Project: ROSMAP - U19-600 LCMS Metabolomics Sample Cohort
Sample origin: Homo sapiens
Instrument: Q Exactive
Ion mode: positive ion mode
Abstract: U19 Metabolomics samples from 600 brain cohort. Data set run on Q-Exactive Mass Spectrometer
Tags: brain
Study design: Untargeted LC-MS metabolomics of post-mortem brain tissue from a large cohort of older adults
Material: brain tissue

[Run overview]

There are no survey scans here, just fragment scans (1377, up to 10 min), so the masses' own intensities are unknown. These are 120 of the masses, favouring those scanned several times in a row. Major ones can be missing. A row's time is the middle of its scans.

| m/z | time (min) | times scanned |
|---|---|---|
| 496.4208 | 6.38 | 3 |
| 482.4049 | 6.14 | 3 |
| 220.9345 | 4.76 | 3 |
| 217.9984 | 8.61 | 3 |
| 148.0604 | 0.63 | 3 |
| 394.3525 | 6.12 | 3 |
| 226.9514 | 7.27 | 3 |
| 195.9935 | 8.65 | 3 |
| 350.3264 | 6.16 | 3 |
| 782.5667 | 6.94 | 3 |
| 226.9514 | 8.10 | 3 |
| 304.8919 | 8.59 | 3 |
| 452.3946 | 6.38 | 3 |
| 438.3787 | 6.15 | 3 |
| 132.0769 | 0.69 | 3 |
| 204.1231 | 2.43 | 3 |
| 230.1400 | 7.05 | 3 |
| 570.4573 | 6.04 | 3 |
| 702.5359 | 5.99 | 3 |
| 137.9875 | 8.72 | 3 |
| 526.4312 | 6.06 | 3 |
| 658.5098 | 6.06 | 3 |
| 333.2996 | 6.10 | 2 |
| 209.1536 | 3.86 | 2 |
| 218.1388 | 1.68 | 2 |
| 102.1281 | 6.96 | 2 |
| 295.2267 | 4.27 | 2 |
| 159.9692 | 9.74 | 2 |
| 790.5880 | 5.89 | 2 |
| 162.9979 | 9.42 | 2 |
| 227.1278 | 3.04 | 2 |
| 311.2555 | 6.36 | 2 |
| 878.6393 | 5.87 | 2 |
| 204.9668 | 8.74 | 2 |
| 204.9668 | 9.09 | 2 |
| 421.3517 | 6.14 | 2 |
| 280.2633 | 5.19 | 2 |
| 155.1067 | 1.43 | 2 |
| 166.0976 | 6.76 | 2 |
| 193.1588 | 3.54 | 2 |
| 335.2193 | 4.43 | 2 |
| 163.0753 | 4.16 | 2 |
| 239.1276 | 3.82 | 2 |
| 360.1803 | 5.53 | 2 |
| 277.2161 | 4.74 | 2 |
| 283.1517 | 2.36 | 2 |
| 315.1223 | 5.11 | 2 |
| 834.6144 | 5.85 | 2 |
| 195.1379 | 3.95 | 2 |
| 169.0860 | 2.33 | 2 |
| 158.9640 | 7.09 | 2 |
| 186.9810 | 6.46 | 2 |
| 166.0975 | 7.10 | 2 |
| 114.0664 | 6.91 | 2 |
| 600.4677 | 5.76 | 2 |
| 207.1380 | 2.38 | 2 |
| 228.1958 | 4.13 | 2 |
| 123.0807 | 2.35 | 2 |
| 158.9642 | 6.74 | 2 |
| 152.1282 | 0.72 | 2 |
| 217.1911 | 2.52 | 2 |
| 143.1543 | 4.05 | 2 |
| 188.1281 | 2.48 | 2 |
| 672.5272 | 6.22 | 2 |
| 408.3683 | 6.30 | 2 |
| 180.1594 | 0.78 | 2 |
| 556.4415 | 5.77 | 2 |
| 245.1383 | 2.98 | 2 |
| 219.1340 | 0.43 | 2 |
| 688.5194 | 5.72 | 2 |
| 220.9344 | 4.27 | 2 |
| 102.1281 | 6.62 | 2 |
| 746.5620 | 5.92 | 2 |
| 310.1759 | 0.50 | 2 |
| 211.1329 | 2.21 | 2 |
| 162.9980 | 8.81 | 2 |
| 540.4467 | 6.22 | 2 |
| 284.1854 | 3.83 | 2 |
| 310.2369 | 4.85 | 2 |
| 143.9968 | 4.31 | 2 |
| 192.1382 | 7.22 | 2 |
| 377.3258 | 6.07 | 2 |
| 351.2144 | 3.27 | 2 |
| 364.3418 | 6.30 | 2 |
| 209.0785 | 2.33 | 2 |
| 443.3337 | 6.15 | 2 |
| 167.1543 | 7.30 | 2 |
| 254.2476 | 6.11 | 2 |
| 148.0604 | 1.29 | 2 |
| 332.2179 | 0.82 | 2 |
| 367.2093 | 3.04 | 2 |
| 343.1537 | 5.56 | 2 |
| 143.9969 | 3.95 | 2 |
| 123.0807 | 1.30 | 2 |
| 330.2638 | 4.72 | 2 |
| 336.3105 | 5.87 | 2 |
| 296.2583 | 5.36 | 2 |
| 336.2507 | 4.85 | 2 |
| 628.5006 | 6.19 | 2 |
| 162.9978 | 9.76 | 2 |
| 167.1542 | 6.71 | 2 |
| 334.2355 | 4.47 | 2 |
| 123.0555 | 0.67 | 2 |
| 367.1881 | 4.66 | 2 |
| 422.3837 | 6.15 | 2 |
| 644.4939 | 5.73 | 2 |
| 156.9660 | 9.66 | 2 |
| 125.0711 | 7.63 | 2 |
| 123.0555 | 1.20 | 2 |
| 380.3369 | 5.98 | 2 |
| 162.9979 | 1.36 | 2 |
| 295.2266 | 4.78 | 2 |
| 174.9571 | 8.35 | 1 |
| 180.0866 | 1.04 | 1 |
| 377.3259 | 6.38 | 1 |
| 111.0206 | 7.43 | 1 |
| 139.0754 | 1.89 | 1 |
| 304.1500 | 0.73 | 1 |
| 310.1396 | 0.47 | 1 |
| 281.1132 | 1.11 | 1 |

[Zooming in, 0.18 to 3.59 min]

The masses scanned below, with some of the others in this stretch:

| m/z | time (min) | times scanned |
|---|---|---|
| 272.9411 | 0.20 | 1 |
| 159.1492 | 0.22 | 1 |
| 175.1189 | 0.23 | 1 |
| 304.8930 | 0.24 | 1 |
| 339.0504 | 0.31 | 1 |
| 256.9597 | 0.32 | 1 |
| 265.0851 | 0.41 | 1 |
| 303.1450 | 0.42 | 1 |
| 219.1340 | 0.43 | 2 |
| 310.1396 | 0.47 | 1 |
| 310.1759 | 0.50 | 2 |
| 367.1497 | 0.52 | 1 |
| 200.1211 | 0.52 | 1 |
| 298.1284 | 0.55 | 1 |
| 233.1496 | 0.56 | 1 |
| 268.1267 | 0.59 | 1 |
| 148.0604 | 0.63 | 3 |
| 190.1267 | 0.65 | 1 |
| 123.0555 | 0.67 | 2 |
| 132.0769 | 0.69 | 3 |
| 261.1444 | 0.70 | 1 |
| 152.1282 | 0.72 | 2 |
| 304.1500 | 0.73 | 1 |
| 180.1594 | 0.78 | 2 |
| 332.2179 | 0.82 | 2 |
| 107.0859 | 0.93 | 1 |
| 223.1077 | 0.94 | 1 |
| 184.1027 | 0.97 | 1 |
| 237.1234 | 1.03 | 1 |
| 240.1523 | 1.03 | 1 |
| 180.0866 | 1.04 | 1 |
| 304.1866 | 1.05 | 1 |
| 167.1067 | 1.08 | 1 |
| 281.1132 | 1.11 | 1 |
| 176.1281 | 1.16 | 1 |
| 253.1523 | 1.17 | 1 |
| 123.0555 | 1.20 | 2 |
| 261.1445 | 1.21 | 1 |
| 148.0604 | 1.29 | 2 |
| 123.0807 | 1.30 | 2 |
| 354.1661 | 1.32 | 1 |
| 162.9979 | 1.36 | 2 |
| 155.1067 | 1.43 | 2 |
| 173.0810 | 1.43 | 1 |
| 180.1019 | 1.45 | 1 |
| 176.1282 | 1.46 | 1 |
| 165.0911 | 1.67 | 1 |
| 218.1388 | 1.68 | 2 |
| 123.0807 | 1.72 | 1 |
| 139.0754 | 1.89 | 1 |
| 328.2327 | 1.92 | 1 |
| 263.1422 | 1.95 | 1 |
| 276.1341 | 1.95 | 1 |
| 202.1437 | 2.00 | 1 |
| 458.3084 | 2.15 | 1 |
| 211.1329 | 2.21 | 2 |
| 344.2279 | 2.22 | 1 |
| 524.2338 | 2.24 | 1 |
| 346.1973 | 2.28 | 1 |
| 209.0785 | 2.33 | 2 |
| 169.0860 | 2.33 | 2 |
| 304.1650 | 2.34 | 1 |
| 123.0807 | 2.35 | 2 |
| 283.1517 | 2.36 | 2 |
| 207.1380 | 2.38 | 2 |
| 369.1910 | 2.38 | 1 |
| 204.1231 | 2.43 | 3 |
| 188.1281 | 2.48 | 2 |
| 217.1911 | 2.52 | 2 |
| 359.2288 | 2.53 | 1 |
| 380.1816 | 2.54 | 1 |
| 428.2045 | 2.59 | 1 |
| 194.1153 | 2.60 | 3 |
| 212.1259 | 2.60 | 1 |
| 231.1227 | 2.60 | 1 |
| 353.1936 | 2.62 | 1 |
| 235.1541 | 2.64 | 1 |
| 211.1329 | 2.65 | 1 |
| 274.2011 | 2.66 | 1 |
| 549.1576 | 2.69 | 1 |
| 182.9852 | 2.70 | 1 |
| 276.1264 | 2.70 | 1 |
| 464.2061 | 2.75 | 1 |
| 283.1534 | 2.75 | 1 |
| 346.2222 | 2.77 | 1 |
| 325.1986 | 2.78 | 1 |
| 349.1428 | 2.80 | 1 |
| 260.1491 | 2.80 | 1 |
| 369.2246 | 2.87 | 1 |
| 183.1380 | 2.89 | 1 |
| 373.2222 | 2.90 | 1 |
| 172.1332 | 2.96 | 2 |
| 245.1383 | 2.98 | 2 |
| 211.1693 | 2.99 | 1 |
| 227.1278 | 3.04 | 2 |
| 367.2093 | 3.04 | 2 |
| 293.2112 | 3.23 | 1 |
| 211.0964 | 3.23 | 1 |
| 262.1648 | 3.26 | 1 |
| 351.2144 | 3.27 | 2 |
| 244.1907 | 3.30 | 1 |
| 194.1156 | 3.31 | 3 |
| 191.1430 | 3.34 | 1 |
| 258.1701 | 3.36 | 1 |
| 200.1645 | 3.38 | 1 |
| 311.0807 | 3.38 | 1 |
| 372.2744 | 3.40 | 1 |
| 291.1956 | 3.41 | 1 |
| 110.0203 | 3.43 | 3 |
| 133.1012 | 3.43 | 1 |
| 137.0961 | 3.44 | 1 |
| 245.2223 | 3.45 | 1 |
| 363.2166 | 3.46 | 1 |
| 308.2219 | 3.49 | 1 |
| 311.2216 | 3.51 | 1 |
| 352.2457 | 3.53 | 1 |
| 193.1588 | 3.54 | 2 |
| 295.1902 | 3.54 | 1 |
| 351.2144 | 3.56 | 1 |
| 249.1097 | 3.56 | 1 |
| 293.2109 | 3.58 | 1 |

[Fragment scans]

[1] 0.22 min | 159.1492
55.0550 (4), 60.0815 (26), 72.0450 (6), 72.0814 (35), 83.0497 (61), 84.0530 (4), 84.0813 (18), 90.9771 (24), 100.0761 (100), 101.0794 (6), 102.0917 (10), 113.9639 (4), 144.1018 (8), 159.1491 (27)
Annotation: The ion is C8H19N2O+.
Assigned peaks: m/z 60.0815 C3H10N+; m/z 72.0450 C3H6NO+; m/z 72.0814 C4H10N+; m/z 83.0497 C5H7O+; m/z 84.0813 C5H10N+; m/z 100.0761 C5H10NO+; m/z 102.0917 C5H12NO+; m/z 159.1491 C8H19N2O+ (precursor)

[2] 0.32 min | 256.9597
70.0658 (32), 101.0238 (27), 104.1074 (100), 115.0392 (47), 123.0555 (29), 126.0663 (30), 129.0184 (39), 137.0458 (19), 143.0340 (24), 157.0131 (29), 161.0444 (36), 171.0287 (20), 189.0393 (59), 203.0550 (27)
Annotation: By mass alone: 101.0238 C4H5O3+.

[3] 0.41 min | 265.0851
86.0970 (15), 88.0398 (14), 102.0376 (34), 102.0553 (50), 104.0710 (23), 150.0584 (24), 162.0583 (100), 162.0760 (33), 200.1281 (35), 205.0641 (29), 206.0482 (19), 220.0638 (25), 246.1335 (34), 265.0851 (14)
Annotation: C9H17N2O5S+; most likely C9H16N2O5S as [M+H]+. No structure assigned.
Assigned peaks: m/z 86.0970 C5H12N+; m/z 88.0398 C3H6NO2+; m/z 102.0376 C4H8NS+; m/z 102.0553 C4H8NO2+; m/z 104.0710 C4H10NO2+; m/z 150.0584 C5H12NO2S+; m/z 162.0583 C6H12NO2S+; m/z 162.0760 C6H12NO4+; m/z 205.0641 C7H13N2O3S+; m/z 206.0482 C7H12NO4S+; m/z 220.0638 C8H14NO4S+; m/z 265.0851 C9H17N2O5S+ (precursor)

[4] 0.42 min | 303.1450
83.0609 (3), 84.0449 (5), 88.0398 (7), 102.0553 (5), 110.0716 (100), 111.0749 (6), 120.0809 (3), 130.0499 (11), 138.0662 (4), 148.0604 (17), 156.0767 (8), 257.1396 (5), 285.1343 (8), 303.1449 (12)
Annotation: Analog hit: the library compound | O=C(Cc1ccccc1)NC(Cc1cnc[nH]1)C(=O)O | [M+H]+ | delta +29.0265 | +CH3N. (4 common, 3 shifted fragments) Ion C15H19N4O3+, neutral C15H18N4O3. The link is tentative.
Assigned peaks: m/z 83.0609 C4H7N2+; m/z 110.0716 C5H8N3+; m/z 120.0809 C8H10N+; m/z 156.0767 C6H10N3O2+; m/z 257.1396 C14H17N4O+; m/z 285.1343 C15H17N4O2+; m/z 303.1449 C15H19N4O3+ (precursor)

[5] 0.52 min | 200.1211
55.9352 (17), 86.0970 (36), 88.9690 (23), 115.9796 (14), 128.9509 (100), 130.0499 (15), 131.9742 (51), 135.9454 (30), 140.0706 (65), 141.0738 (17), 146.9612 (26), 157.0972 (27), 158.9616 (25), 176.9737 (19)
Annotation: By mass alone: 86.0970 C5H12N+.

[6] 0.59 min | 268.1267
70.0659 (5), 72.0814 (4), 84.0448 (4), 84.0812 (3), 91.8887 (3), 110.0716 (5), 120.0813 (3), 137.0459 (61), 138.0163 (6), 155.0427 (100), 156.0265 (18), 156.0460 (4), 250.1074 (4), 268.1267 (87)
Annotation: C10H19N3NaO4+; most likely C10H19N3O4 as [M+Na]+. No structure assigned. Likely class: Carboxylic acids and derivatives. This ion alone may not settle the call.
Assigned peaks: m/z 70.0659 C4H8N+; m/z 110.0716 C5H8N3+; m/z 138.0163 C4H5NNaO3+; m/z 155.0427 C4H8N2NaO3+; m/z 156.0265 C4H7NNaO4+; m/z 268.1267 C10H19N3NaO4+ (precursor)

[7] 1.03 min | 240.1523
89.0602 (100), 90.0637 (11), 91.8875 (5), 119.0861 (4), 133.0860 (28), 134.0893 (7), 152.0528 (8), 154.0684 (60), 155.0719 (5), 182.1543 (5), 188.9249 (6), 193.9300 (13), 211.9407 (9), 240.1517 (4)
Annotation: C10H23O6+; most likely C10H22O6 as [M+H]+. No structure assigned. What was isolated is the M+1 isotope of that ion.

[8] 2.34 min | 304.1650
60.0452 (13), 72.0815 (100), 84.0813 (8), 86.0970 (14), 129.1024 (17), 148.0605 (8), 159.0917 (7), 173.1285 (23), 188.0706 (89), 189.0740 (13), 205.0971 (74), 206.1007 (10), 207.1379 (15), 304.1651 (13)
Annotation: [M+H]+ of C16H21N3O3; a weak lead is Val-trp, CC(C)C(N)C(=O)NC(Cc1c[nH]c2ccccc12)C(=O)O or something close to it. Likely class: Carboxylic acids and derivatives.
Assigned peaks: m/z 60.0452 C2H6NO+; m/z 72.0815 C4H10N+; m/z 84.0813 C5H10N+; m/z 86.0970 C5H12N+; m/z 129.1024 C6H13N2O+; m/z 159.0917 C10H11N2+; m/z 173.1285 C8H17N2O2+; m/z 188.0706 C11H10NO2+; m/z 205.0971 C11H13N2O2+; m/z 207.1379 C13H19O2+; m/z 304.1651 C16H22N3O3+ (precursor)

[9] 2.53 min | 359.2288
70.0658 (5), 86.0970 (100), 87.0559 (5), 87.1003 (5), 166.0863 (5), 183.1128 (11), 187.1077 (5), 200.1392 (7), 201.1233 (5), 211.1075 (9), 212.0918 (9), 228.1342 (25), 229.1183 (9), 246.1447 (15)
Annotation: [M+H]+ of C16H30N4O5; a weak lead is Leu-Asn-Ile, CCC(C)C(NC(=O)C(CC(N)=O)NC(=O)C(N)CC(C)C)C(=O)O or something close to it.
Candidates for C16H30N4O5 [M+H]+, with the chance of each: Leu-Asn-Ile, CCC(C)C(NC(=O)C(CC(N)=O)NC(=O)C(N)CC(C)C)C(=O)O, p=0.17; Ile-Asn-Ile, CCC(C)C(N)C(=O)NC(CC(N)=O)C(=O)NC(C(=O)O)C(C)CC, p=0.12; Ile-Asn-Leu, CCC(C)C(N)C(=O)NC(CC(N)=O)C(=O)NC(CC(C)C)C(=O)O, p=0.07; Leu-Asn-Leu, CC(C)CC(N)C(=O)NC(CC(N)=O)C(=O)NC(CC(C)C)C(=O)O, p=0.06; something else, p=0.58
Assigned peaks: m/z 70.0658 C4H8N+; m/z 86.0970 C5H12N+; m/z 87.0559 C3H7N2O+; m/z 166.0863 C9H12NO2+; m/z 183.1128 C9H15N2O2+; m/z 187.1077 C8H15N2O3+; m/z 200.1392 C9H18N3O2+; m/z 201.1233 C9H17N2O3+; m/z 211.1075 C10H15N2O3+; m/z 212.0918 C10H14NO4+; m/z 228.1342 C10H18N3O3+; m/z 229.1183 C10H17N2O4+; m/z 246.1447 C10H20N3O4+

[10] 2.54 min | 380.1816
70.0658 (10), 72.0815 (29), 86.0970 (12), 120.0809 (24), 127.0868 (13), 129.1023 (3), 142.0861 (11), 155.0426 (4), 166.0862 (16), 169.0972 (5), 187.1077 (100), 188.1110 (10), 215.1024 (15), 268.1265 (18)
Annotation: [M+H]+ of C18H25N3O6; a weak lead is Asp-Val-Phe, CC(C)C(NC(=O)C(N)CC(=O)O)C(=O)NC(Cc1ccccc1)C(=O)O or something close to it. Likely class: Polypeptides.
Assigned peaks: m/z 70.0658 C4H8N+; m/z 72.0815 C4H10N+; m/z 86.0970 C5H12N+; m/z 120.0809 C8H10N+; m/z 127.0868 C6H11N2O+; m/z 142.0861 C7H12NO2+; m/z 166.0862 C9H12NO2+; m/z 169.0972 C8H13N2O2+; m/z 187.1077 C8H15N2O3+; m/z 215.1024 C9H15N2O4+

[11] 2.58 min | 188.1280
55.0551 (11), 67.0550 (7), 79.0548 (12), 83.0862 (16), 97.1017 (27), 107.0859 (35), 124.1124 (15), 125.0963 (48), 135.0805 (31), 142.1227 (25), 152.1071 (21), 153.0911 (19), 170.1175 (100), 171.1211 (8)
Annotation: Tentatively 9-amino-9-oxononanoic acid, NC(=O)CCCCCCCC(=O)O (C9H17NO3, [M+H]+). Likely class: Fatty Acyls.
Candidates for C9H17NO3 [M+H]+, with the chance of each: 9-amino-9-oxononanoic acid, NC(=O)CCCCCCCC(=O)O, p=0.51; 8-amino-7-oxononanoic acid, CC(N)C(=O)CCCCCC(=O)O, p=0.07; 8-amino-2-methyl-8-oxooctanoic acid, CC(CCCCCC(N)=O)C(=O)O, p=0.05; something else, p=0.37
Assigned peaks: m/z 55.0551 C4H7+; m/z 67.0550 C5H7+; m/z 79.0548 C6H7+; m/z 83.0862 C6H11+; m/z 97.1017 C7H13+; m/z 107.0859 C8H11+; m/z 124.1124 C8H14N+; m/z 125.0963 C8H13O+; m/z 135.0805 C9H11O+; m/z 142.1227 C8H16NO+; m/z 152.1071 C9H14NO+; m/z 153.0911 C9H13O2+; m/z 170.1175 C9H16NO2+

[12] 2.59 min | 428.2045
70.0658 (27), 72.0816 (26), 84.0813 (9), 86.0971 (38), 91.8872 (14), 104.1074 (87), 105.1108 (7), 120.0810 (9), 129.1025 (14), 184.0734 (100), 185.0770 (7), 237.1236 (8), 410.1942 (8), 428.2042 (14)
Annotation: Probably LPC 9:1;O2, C17H34NO9P, as [M+H]+.
Assigned peaks: m/z 70.0658 C4H8N+; m/z 72.0816 C4H10N+; m/z 84.0813 C5H10N+; m/z 86.0971 C5H12N+; m/z 104.1074 C5H14NO+; m/z 120.0810 C8H10N+; m/z 184.0734 C5H15NO4P+; m/z 410.1942 C17H33NO8P+; m/z 428.2042 C17H35NO9P+ (precursor)

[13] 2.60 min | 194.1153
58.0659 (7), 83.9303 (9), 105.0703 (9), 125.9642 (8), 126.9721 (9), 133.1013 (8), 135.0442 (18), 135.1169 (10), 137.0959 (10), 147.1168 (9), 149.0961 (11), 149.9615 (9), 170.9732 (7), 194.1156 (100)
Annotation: No annotation.

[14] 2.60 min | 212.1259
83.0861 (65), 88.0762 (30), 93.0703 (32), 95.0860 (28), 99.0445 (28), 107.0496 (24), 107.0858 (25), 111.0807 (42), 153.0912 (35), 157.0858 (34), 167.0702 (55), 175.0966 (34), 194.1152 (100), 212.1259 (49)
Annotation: Mass differences fit H2O to 194.1152. By mass alone: 88.0762 C4H10NO+, 83.0861 C6H11+.

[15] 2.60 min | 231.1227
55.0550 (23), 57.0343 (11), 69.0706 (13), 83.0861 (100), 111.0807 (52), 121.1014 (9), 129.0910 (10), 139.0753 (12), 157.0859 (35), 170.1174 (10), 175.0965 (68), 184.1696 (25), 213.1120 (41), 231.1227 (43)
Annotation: C11H19O5+; most likely C11H18O5 as [M+H]+. No structure assigned.
Candidates for C11H18O5 [M+H]+, with the chance of each: 8-(oxiran-2-ylmethoxy)-8-oxooctanoic acid, O=C(O)CCCCCCC(=O)OCC1CO1, p=0.28; something else, p=0.72
Assigned peaks: m/z 55.0550 C4H7+; m/z 57.0343 C3H5O+; m/z 69.0706 C5H9+; m/z 83.0861 C6H11+; m/z 111.0807 C7H11O+; m/z 121.1014 C9H13+; m/z 129.0910 C7H13O2+; m/z 139.0753 C8H11O2+; m/z 157.0859 C8H13O3+; m/z 175.0965 C8H15O4+; m/z 213.1120 C11H17O4+; m/z 231.1227 C11H19O5+ (precursor)

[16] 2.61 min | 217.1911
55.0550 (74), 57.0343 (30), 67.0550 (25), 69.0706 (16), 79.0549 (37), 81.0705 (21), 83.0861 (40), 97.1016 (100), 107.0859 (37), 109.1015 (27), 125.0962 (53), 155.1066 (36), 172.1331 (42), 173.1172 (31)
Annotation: Best ion formula, uncertain: C11H25N2O2+. This ion alone may not settle the call.
Assigned peaks: m/z 55.0550 C4H7+; m/z 57.0343 C3H5O+; m/z 67.0550 C5H7+; m/z 69.0706 C5H9+; m/z 79.0549 C6H7+; m/z 81.0705 C6H9+; m/z 83.0861 C6H11+; m/z 97.1016 C7H13+; m/z 107.0859 C8H11+; m/z 109.1015 C8H13+; m/z 125.0962 C8H13O+; m/z 172.1331 C9H18NO2+

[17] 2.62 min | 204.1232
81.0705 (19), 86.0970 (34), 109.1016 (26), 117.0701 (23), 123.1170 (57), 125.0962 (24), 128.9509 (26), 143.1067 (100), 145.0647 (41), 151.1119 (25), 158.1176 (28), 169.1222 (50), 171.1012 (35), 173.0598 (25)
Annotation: Best ion formula, uncertain: C9H18NO4+.
Assigned peaks: m/z 81.0705 C6H9+; m/z 86.0970 C5H12N+; m/z 109.1016 C8H13+; m/z 125.0962 C8H13O+; m/z 143.1067 C8H15O2+; m/z 158.1176 C8H16NO2+

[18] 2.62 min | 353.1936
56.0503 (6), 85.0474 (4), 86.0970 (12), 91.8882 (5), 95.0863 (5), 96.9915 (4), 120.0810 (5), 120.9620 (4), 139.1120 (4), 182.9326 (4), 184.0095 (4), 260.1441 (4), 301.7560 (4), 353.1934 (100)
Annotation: By mass alone: 139.1120 C9H15O+, 120.0810 C8H10N+, 86.0970 C5H12N+.

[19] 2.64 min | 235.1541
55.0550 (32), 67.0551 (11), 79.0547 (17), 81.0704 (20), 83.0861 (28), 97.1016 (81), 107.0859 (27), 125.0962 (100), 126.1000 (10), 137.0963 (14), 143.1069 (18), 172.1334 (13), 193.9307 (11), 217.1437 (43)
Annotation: A weak lead: MG 8:0;O, C11H22O5, [M+H]+.
Assigned peaks: m/z 55.0550 C4H7+; m/z 67.0551 C5H7+; m/z 79.0547 C6H7+; m/z 81.0704 C6H9+; m/z 83.0861 C6H11+; m/z 97.1016 C7H13+; m/z 107.0859 C8H11+; m/z 125.0962 C8H13O+; m/z 137.0963 C9H13O+; m/z 143.1069 C8H15O2+; m/z 217.1437 C11H21O4+

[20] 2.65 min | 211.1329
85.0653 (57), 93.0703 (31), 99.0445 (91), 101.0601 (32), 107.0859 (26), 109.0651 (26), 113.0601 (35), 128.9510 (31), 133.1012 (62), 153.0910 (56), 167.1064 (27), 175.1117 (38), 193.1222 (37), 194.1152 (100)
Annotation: C12H19O3+; most likely C12H18O3 as [M+H]+. No structure assigned.
Assigned peaks: m/z 85.0653 C5H9O+; m/z 93.0703 C7H9+; m/z 99.0445 C5H7O2+; m/z 101.0601 C5H9O2+; m/z 107.0859 C8H11+; m/z 109.0651 C7H9O+; m/z 113.0601 C6H9O2+; m/z 133.1012 C10H13+; m/z 153.0910 C9H13O2+; m/z 167.1064 C10H15O2+; m/z 175.1117 C12H15O+; m/z 193.1222 C12H17O2+

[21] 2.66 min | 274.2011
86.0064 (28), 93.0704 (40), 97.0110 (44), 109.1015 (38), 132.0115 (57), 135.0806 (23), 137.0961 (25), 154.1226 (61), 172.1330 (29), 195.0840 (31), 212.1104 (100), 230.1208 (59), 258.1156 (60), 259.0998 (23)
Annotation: Best ion formula, uncertain: C14H28NO4+. This scan alone may not settle the call. Some main peaks are unassigned, so the spectrum may be mixed.

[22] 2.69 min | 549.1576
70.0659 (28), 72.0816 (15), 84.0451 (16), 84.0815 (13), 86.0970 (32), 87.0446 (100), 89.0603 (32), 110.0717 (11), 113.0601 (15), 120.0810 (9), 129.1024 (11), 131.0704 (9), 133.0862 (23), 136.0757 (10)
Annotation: By mass alone: 136.0757 C8H10NO+, 133.0862 C6H13O3+, 131.0704 C6H11O3+, 129.1024 C6H13N2O+, 120.0810 C8H10N+, 113.0601 C6H9O2+, 110.0717 C5H8N3+, 89.0603 C4H9O2+, 87.0446 C4H7O2+, 86.0970 C5H12N+.

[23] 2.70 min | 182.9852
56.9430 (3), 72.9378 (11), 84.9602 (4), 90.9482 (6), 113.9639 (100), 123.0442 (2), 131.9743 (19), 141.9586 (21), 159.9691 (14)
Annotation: Likely inorganic or metal-containing ion.

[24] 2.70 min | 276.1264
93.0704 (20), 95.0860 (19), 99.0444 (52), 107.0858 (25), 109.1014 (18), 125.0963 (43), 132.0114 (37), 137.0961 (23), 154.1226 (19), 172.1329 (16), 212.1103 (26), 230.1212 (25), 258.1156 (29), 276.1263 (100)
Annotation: Tentatively 2-(7-carboxyheptyl)-1,3-thiazolidine-4-carboxylic acid, O=C(O)CCCCCCCC1NC(C(=O)O)CS1 (C12H21NO4S, [M+H]+). Likely class: Carboxylic acids and derivatives.
Candidates for C12H21NO4S [M+H]+, with the chance of each: 2-(7-carboxyheptyl)-1,3-thiazolidine-4-carboxylic acid, O=C(O)CCCCCCCC1NC(C(=O)O)CS1, p=0.55; something else, p=0.45
Assigned peaks: m/z 93.0704 C7H9+; m/z 95.0860 C7H11+; m/z 99.0444 C5H7O2+; m/z 107.0858 C8H11+; m/z 109.1014 C8H13+; m/z 125.0963 C8H13O+; m/z 132.0114 C4H6NO2S+; m/z 137.0961 C9H13O+; m/z 154.1226 C9H16NO+; m/z 172.1329 C9H18NO2+; m/z 212.1103 C11H18NOS+; m/z 230.1212 C11H20NO2S+; m/z 258.1156 C12H20NO3S+; m/z 276.1263 C12H22NO4S+ (precursor)

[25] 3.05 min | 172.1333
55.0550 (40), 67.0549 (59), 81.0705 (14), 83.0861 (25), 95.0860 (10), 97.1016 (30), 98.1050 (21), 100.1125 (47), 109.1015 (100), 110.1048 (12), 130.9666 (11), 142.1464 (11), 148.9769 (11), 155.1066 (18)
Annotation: The ion is C9H18NO2+.
Assigned peaks: m/z 55.0550 C4H7+; m/z 67.0549 C5H7+; m/z 81.0705 C6H9+; m/z 83.0861 C6H11+; m/z 95.0860 C7H11+; m/z 97.1016 C7H13+; m/z 109.1015 C8H13+; m/z 155.1066 C9H15O2+

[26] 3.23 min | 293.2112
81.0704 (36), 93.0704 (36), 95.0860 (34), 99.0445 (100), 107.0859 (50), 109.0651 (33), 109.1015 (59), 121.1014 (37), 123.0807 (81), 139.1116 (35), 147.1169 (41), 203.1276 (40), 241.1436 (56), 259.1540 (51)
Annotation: The ion is C18H29O3+.
Assigned peaks: m/z 81.0704 C6H9+; m/z 93.0704 C7H9+; m/z 95.0860 C7H11+; m/z 99.0445 C5H7O2+; m/z 107.0859 C8H11+; m/z 109.0651 C7H9O+; m/z 109.1015 C8H13+; m/z 121.1014 C9H13+; m/z 123.0807 C8H11O+; m/z 139.1116 C9H15O+; m/z 147.1169 C11H15+

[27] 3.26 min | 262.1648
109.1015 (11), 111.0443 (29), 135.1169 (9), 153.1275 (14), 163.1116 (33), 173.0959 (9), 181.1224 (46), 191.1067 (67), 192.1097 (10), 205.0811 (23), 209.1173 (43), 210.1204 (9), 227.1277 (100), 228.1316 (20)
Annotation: C12H24NO5+; most likely C12H20O5 as [M+NH4]+. No structure assigned.
Assigned peaks: m/z 109.1015 C8H13+; m/z 111.0443 C6H7O2+; m/z 135.1169 C10H15+; m/z 153.1275 C10H17O+; m/z 163.1116 C11H15O+; m/z 173.0959 C12H13O+; m/z 181.1224 C11H17O2+; m/z 191.1067 C12H15O2+; m/z 209.1173 C12H17O3+; m/z 227.1277 C12H19O4+

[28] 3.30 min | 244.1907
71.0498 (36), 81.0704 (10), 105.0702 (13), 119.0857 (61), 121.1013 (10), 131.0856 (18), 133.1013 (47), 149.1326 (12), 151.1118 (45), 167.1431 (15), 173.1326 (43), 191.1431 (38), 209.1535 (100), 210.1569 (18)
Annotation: C13H26NO3+; most likely C13H22O3 as [M+NH4]+. No structure assigned.
Assigned peaks: m/z 71.0498 C4H7O+; m/z 81.0704 C6H9+; m/z 105.0702 C8H9+; m/z 119.0857 C9H11+; m/z 121.1013 C9H13+; m/z 131.0856 C10H11+; m/z 133.1013 C10H13+; m/z 149.1326 C11H17+; m/z 151.1118 C10H15O+; m/z 167.1431 C11H19O+; m/z 173.1326 C13H17+; m/z 191.1431 C13H19O+; m/z 209.1535 C13H21O2+

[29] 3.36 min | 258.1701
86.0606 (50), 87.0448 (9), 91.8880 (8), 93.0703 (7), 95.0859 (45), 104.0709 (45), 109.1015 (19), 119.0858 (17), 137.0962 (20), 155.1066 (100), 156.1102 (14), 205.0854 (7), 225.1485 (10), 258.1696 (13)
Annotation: C13H24NO4+; most likely C13H23NO4 as [M+H]+. No structure assigned.
Assigned peaks: m/z 86.0606 C4H8NO+; m/z 87.0448 C4H7O2+; m/z 93.0703 C7H9+; m/z 95.0859 C7H11+; m/z 104.0709 C4H10NO2+; m/z 109.1015 C8H13+; m/z 119.0858 C9H11+; m/z 137.0962 C9H13O+; m/z 155.1066 C9H15O2+; m/z 258.1696 C13H24NO4+ (precursor)

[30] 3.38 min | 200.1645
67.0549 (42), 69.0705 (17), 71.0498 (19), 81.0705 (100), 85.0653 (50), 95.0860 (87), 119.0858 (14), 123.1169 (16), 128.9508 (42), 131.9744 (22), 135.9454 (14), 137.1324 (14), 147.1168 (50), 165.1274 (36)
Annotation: The ion is C11H22NO2+.
Assigned peaks: m/z 67.0549 C5H7+; m/z 69.0705 C5H9+; m/z 71.0498 C4H7O+; m/z 81.0705 C6H9+; m/z 85.0653 C5H9O+; m/z 95.0860 C7H11+; m/z 119.0858 C9H11+; m/z 123.1169 C9H15+; m/z 137.1324 C10H17+; m/z 147.1168 C11H15+; m/z 165.1274 C11H17O+

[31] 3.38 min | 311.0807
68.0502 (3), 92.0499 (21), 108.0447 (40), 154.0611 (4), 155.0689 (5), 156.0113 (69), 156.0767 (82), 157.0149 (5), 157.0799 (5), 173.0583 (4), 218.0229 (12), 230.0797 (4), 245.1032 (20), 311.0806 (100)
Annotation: [M+H]+, C12H14N4O4S, COc1cc(NS(=O)(=O)c2ccc(N)cc2)nc(OC)n1, Sulfadimethoxine [level 2] Ambiguous: Sulfadoxine (COc1ncnc(NS(=O)(=O)c2ccc(N)cc2)c1OC) fits too. Class: Benzenoids / Benzene and substituted derivatives.
Assigned peaks: m/z 92.0499 C6H6N+; m/z 108.0447 C6H6NO+; m/z 154.0611 C6H8N3O2+; m/z 156.0113 C6H6NO2S+; m/z 156.0767 C6H10N3O2+; m/z 218.0229 C6H8N3O4S+; m/z 245.1032 C12H13N4O2+; m/z 311.0806 C12H15N4O4S+ (precursor)

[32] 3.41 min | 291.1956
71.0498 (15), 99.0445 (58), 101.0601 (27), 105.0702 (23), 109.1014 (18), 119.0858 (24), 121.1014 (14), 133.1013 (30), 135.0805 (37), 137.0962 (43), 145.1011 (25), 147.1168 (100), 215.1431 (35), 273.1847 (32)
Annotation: The ion is C18H27O3+.
Assigned peaks: m/z 71.0498 C4H7O+; m/z 99.0445 C5H7O2+; m/z 101.0601 C5H9O2+; m/z 105.0702 C8H9+; m/z 109.1014 C8H13+; m/z 119.0858 C9H11+; m/z 121.1014 C9H13+; m/z 133.1013 C10H13+; m/z 135.0805 C9H11O+; m/z 137.0962 C9H13O+; m/z 145.1011 C11H13+; m/z 147.1168 C11H15+; m/z 215.1431 C15H19O+; m/z 273.1847 C18H25O2+

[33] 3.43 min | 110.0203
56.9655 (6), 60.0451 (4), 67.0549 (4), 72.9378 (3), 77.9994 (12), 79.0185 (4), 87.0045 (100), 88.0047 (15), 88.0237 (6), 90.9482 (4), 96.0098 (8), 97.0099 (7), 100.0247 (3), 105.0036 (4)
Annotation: Likely inorganic or metal-containing ion. This scan alone may not settle the call.

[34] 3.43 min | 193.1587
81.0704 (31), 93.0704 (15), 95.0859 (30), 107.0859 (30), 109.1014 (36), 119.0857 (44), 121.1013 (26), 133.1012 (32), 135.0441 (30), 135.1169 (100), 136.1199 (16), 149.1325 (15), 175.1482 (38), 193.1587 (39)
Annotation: The ion is C13H21O+.
Candidates for C13H20O [M+H]+, with the chance of each: Ionone, CC(=O)C=CC1C(C)=CCCC1(C)C, p=0.11; something else, p=0.89
Assigned peaks: m/z 81.0704 C6H9+; m/z 93.0704 C7H9+; m/z 95.0859 C7H11+; m/z 107.0859 C8H11+; m/z 109.1014 C8H13+; m/z 119.0857 C9H11+; m/z 121.1013 C9H13+; m/z 133.1012 C10H13+; m/z 135.1169 C10H15+; m/z 149.1325 C11H17+; m/z 175.1482 C13H19+; m/z 193.1587 C13H21O+ (precursor)

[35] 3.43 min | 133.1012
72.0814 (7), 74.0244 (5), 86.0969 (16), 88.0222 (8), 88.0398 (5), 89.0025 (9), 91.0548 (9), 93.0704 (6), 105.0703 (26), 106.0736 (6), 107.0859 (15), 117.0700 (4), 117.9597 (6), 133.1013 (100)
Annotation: Mass differences fit C2H4 to 105.0703, C3H6 to 91.0548. By mass alone: 117.0700 C9H9+, 107.0859 C8H11+, 105.0703 C8H9+, 93.0704 C7H9+, 91.0548 C7H7+.

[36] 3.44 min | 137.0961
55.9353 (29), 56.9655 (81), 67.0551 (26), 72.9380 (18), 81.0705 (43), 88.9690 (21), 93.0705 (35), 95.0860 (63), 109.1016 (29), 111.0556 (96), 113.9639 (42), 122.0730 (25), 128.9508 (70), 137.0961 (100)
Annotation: C9H13O+; most likely C9H12O as [M+H]+. No structure assigned.

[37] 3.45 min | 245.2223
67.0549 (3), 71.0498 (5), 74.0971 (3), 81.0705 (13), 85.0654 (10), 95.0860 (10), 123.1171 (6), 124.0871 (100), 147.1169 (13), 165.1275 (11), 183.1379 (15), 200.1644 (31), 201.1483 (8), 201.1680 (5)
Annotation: Mass differences fit C2H7N to 200.1644. By mass alone: 123.1171 C9H15+, 85.0654 C5H9O+.

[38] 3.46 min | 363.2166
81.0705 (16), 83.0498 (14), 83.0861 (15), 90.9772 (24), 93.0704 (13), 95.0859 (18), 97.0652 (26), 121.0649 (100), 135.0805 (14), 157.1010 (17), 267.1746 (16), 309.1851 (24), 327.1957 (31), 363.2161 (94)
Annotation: Formula C21H30O5, ion [M+H]+. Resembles Hydrocortisone (CC12CCC(=O)C=C1CCC1C2C(O)CC2(C)C1CCC2(O)C(=O)CO) but not peak for peak; possibly an isomer.
Assigned peaks: m/z 81.0705 C6H9+; m/z 93.0704 C7H9+; m/z 97.0652 C6H9O+; m/z 121.0649 C8H9O+; m/z 135.0805 C9H11O+; m/z 157.1010 C12H13+; m/z 267.1746 C19H23O+; m/z 309.1851 C21H25O2+; m/z 327.1957 C21H27O3+; m/z 363.2161 C21H31O5+ (precursor)

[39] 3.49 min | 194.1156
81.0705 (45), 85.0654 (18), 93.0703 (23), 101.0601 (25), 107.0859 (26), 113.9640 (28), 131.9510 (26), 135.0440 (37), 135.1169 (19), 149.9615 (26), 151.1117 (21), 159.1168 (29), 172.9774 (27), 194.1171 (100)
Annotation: By mass alone: 151.1117 C10H15O+, 135.1169 C10H15+, 101.0601 C5H9O2+, 81.0705 C6H9+.

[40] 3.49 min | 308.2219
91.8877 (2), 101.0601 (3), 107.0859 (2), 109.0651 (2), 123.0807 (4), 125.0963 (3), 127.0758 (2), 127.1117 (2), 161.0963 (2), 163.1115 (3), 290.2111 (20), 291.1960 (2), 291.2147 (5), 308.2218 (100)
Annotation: The ion is C18H30NO3+.
Assigned peaks: m/z 101.0601 C5H9O2+; m/z 107.0859 C8H11+; m/z 109.0651 C7H9O+; m/z 123.0807 C8H11O+; m/z 125.0963 C8H13O+; m/z 127.0758 C7H11O2+; m/z 127.1117 C8H15O+; m/z 161.0963 C11H13O+; m/z 163.1115 C11H15O+; m/z 290.2111 C18H28NO2+; m/z 291.1960 C18H27O3+; m/z 308.2218 C18H30NO3+ (precursor)

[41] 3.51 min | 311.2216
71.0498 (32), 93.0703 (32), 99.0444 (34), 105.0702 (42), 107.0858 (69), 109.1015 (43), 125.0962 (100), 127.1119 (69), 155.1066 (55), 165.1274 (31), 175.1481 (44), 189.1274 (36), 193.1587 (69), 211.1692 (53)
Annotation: The ion is C18H31O4+.
Assigned peaks: m/z 71.0498 C4H7O+; m/z 93.0703 C7H9+; m/z 99.0444 C5H7O2+; m/z 105.0702 C8H9+; m/z 107.0858 C8H11+; m/z 109.1015 C8H13+; m/z 125.0962 C8H13O+; m/z 127.1119 C8H15O+; m/z 155.1066 C9H15O2+; m/z 165.1274 C11H17O+; m/z 175.1481 C13H19+; m/z 193.1587 C13H21O+; m/z 211.1692 C13H23O2+

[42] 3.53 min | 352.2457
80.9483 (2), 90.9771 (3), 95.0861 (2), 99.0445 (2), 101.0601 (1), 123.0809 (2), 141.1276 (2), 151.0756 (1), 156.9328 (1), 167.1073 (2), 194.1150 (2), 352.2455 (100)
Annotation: Best ion formula, uncertain: C18H35NNaO4+. This ion alone may not settle the call.
Assigned peaks: m/z 95.0861 C7H11+; m/z 99.0445 C5H7O2+; m/z 101.0601 C5H9O2+; m/z 123.0809 C8H11O+; m/z 141.1276 C9H17O+; m/z 151.0756 C9H11O2+; m/z 167.1073 C10H15O2+; m/z 194.1150 C9H17NNaO2+; m/z 352.2455 C18H35NNaO4+ (precursor)

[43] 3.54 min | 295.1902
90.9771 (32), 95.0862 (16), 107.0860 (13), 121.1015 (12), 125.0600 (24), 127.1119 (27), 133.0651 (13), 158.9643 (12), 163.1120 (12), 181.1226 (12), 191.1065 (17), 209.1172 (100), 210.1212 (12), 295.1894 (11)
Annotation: C17H27O4+; most likely C17H26O4 as [M+H]+. No structure assigned.
Assigned peaks: m/z 95.0862 C7H11+; m/z 107.0860 C8H11+; m/z 121.1015 C9H13+; m/z 125.0600 C7H9O2+; m/z 127.1119 C8H15O+; m/z 133.0651 C9H9O+; m/z 163.1120 C11H15O+; m/z 181.1226 C11H17O2+; m/z 191.1065 C12H15O2+; m/z 209.1172 C12H17O3+; m/z 295.1894 C17H27O4+ (precursor)

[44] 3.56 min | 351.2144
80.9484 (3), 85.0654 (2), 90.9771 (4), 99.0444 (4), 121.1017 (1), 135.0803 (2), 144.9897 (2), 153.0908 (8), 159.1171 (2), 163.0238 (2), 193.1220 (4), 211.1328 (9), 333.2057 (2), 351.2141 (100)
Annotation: Best ion formula, uncertain: C18H32NaO5+. This ion alone may not settle the call.
Assigned peaks: m/z 85.0654 C5H9O+; m/z 99.0444 C5H7O2+; m/z 121.1017 C9H13+; m/z 135.0803 C9H11O+; m/z 153.0908 C9H13O2+; m/z 159.1171 C12H15+; m/z 193.1220 C12H17O2+; m/z 211.1328 C12H19O3+; m/z 351.2141 C18H32NaO5+ (precursor)

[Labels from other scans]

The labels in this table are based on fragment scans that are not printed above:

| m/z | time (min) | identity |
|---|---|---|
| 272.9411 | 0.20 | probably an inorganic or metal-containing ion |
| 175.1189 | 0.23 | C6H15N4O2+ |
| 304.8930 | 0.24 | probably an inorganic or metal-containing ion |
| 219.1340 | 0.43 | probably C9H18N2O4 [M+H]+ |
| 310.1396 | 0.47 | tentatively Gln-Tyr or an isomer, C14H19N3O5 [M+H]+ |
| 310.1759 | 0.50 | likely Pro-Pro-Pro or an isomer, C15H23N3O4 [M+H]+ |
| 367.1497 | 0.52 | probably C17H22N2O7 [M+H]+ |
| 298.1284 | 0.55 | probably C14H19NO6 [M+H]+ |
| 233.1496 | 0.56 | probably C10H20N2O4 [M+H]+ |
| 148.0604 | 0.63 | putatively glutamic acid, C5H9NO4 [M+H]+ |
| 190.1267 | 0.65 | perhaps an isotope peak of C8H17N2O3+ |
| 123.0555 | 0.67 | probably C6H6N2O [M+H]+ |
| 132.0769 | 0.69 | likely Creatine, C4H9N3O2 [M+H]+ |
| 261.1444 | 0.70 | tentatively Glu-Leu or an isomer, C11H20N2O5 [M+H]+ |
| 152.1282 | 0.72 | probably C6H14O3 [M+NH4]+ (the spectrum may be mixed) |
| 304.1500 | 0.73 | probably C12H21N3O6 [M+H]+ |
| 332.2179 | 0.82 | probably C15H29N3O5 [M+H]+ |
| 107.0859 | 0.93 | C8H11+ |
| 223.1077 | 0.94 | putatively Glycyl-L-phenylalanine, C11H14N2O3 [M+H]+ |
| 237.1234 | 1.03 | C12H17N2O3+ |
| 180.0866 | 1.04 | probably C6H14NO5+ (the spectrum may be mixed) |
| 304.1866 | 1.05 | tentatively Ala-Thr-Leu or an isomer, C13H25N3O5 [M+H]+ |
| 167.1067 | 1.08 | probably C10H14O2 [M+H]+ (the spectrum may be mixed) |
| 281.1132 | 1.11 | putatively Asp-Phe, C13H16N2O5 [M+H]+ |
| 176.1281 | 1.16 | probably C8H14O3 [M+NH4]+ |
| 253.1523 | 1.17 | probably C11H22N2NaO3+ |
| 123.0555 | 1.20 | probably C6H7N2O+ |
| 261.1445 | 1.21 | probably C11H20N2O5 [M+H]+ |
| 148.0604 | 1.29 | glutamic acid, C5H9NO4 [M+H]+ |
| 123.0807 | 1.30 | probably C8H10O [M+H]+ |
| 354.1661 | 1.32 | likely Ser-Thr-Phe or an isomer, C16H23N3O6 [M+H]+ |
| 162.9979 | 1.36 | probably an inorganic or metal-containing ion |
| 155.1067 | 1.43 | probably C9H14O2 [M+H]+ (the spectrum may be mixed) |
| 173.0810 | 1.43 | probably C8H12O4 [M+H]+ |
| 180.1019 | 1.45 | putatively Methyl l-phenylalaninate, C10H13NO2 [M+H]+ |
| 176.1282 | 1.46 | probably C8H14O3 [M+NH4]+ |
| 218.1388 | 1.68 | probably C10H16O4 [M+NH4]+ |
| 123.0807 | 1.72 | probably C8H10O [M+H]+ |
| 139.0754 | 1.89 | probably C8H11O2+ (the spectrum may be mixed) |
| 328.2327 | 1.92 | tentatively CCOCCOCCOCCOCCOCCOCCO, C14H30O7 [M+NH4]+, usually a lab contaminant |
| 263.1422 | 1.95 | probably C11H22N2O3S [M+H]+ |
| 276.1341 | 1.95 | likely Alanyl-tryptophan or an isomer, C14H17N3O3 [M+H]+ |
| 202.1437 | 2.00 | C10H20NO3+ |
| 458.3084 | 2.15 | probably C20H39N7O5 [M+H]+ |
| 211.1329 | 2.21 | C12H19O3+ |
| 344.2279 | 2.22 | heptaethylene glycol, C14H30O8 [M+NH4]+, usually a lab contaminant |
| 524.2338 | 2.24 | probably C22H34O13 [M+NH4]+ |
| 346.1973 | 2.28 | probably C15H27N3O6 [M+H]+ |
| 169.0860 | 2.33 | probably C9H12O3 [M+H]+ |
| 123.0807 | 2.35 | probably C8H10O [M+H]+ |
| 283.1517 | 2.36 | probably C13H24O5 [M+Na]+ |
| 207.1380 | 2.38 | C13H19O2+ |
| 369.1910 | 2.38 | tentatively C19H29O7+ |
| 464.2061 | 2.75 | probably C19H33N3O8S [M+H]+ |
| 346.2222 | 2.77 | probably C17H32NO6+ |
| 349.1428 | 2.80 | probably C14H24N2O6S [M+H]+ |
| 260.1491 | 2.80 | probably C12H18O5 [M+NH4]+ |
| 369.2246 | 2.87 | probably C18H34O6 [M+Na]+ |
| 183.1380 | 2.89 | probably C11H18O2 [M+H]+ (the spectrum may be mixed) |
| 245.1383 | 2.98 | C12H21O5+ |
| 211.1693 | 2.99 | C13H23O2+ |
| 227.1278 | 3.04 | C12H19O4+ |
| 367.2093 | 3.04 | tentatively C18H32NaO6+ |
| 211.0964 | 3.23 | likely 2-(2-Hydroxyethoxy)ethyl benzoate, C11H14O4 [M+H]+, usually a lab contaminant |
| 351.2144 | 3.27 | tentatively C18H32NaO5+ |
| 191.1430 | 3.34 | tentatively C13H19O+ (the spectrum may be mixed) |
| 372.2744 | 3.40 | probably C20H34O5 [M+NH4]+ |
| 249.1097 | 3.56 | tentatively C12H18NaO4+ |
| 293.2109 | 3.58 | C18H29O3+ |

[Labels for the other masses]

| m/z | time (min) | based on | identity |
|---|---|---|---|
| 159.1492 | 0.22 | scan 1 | C8H19N2O+ |
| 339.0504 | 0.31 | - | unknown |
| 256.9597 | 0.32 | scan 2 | unknown |
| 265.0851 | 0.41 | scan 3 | probably C9H16N2O5S [M+H]+ |
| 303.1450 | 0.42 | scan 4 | probably C15H18N4O3 [M+H]+ |
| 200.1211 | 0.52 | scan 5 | unknown |
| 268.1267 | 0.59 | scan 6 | probably C10H19N3O4 [M+Na]+ |
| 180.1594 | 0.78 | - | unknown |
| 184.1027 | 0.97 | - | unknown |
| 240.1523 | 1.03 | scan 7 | perhaps an isotope peak of C10H23O6+ |
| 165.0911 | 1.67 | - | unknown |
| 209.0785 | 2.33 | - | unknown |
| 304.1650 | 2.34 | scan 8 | tentatively Val-trp or an isomer, C16H21N3O3 [M+H]+ |
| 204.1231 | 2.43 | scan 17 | tentatively C9H18NO4+ |
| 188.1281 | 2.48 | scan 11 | tentatively 9-amino-9-oxononanoic acid, C9H17NO3 [M+H]+ |
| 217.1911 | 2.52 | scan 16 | tentatively C11H25N2O2+ |
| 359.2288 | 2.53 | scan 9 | tentatively Leu-Asn-Ile or an isomer, C16H30N4O5 [M+H]+ |
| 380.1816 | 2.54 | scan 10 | tentatively Asp-Val-Phe or an isomer, C18H25N3O6 [M+H]+ |
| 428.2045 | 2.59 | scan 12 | likely LPC 9:1;O2, C17H34NO9P [M+H]+ |
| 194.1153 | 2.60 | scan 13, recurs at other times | unknown (perhaps background, or a peak's tail) |
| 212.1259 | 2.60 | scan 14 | unknown |
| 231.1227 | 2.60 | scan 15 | probably C11H18O5 [M+H]+ |
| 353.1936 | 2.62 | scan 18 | unknown |
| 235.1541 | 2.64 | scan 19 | tentatively MG 8:0;O, C11H22O5 [M+H]+ |
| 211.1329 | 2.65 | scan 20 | probably C12H18O3 [M+H]+ |
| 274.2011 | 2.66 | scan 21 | tentatively C14H28NO4+ (the spectrum may be mixed) |
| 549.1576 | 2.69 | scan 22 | unknown |
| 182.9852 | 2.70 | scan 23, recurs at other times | probably an inorganic or metal-containing ion (perhaps background, or a peak's tail) |
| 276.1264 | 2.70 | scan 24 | tentatively 2-(7-carboxyheptyl)-1,3-thiazolidine-4-carboxylic acid, C12H21NO4S [M+H]+ |
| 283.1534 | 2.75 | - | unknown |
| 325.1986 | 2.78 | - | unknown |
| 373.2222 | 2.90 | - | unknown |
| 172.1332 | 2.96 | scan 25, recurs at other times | C9H18NO2+ (perhaps background, or a peak's tail) |
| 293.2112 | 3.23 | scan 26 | C18H29O3+ |
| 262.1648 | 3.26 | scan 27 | probably C12H20O5 [M+NH4]+ |
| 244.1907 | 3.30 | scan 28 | probably C13H22O3 [M+NH4]+ |
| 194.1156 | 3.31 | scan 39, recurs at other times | unknown (perhaps background, or a peak's tail) |
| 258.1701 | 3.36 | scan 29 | probably C13H23NO4 [M+H]+ |
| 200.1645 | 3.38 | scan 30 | C11H22NO2+ |
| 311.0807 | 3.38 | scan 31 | putatively Sulfadimethoxine or an isomer, C12H14N4O4S [M+H]+, often an added standard |
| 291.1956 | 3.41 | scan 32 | C18H27O3+ |
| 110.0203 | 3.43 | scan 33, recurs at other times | probably an inorganic or metal-containing ion (perhaps background, or a peak's tail) |
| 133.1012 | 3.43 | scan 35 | unknown |
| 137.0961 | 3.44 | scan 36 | probably C9H12O [M+H]+ |
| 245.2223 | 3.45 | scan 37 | unknown |
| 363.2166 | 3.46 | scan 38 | tentatively Hydrocortisone or an isomer, C21H30O5 [M+H]+ |
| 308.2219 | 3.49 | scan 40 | C18H30NO3+ |
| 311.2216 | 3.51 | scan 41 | C18H31O4+ |
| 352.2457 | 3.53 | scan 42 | tentatively C18H35NNaO4+ |
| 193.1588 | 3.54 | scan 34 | C13H21O+ |
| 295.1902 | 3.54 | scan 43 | probably C17H26O4 [M+H]+ |
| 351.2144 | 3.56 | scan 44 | tentatively C18H32NaO5+ |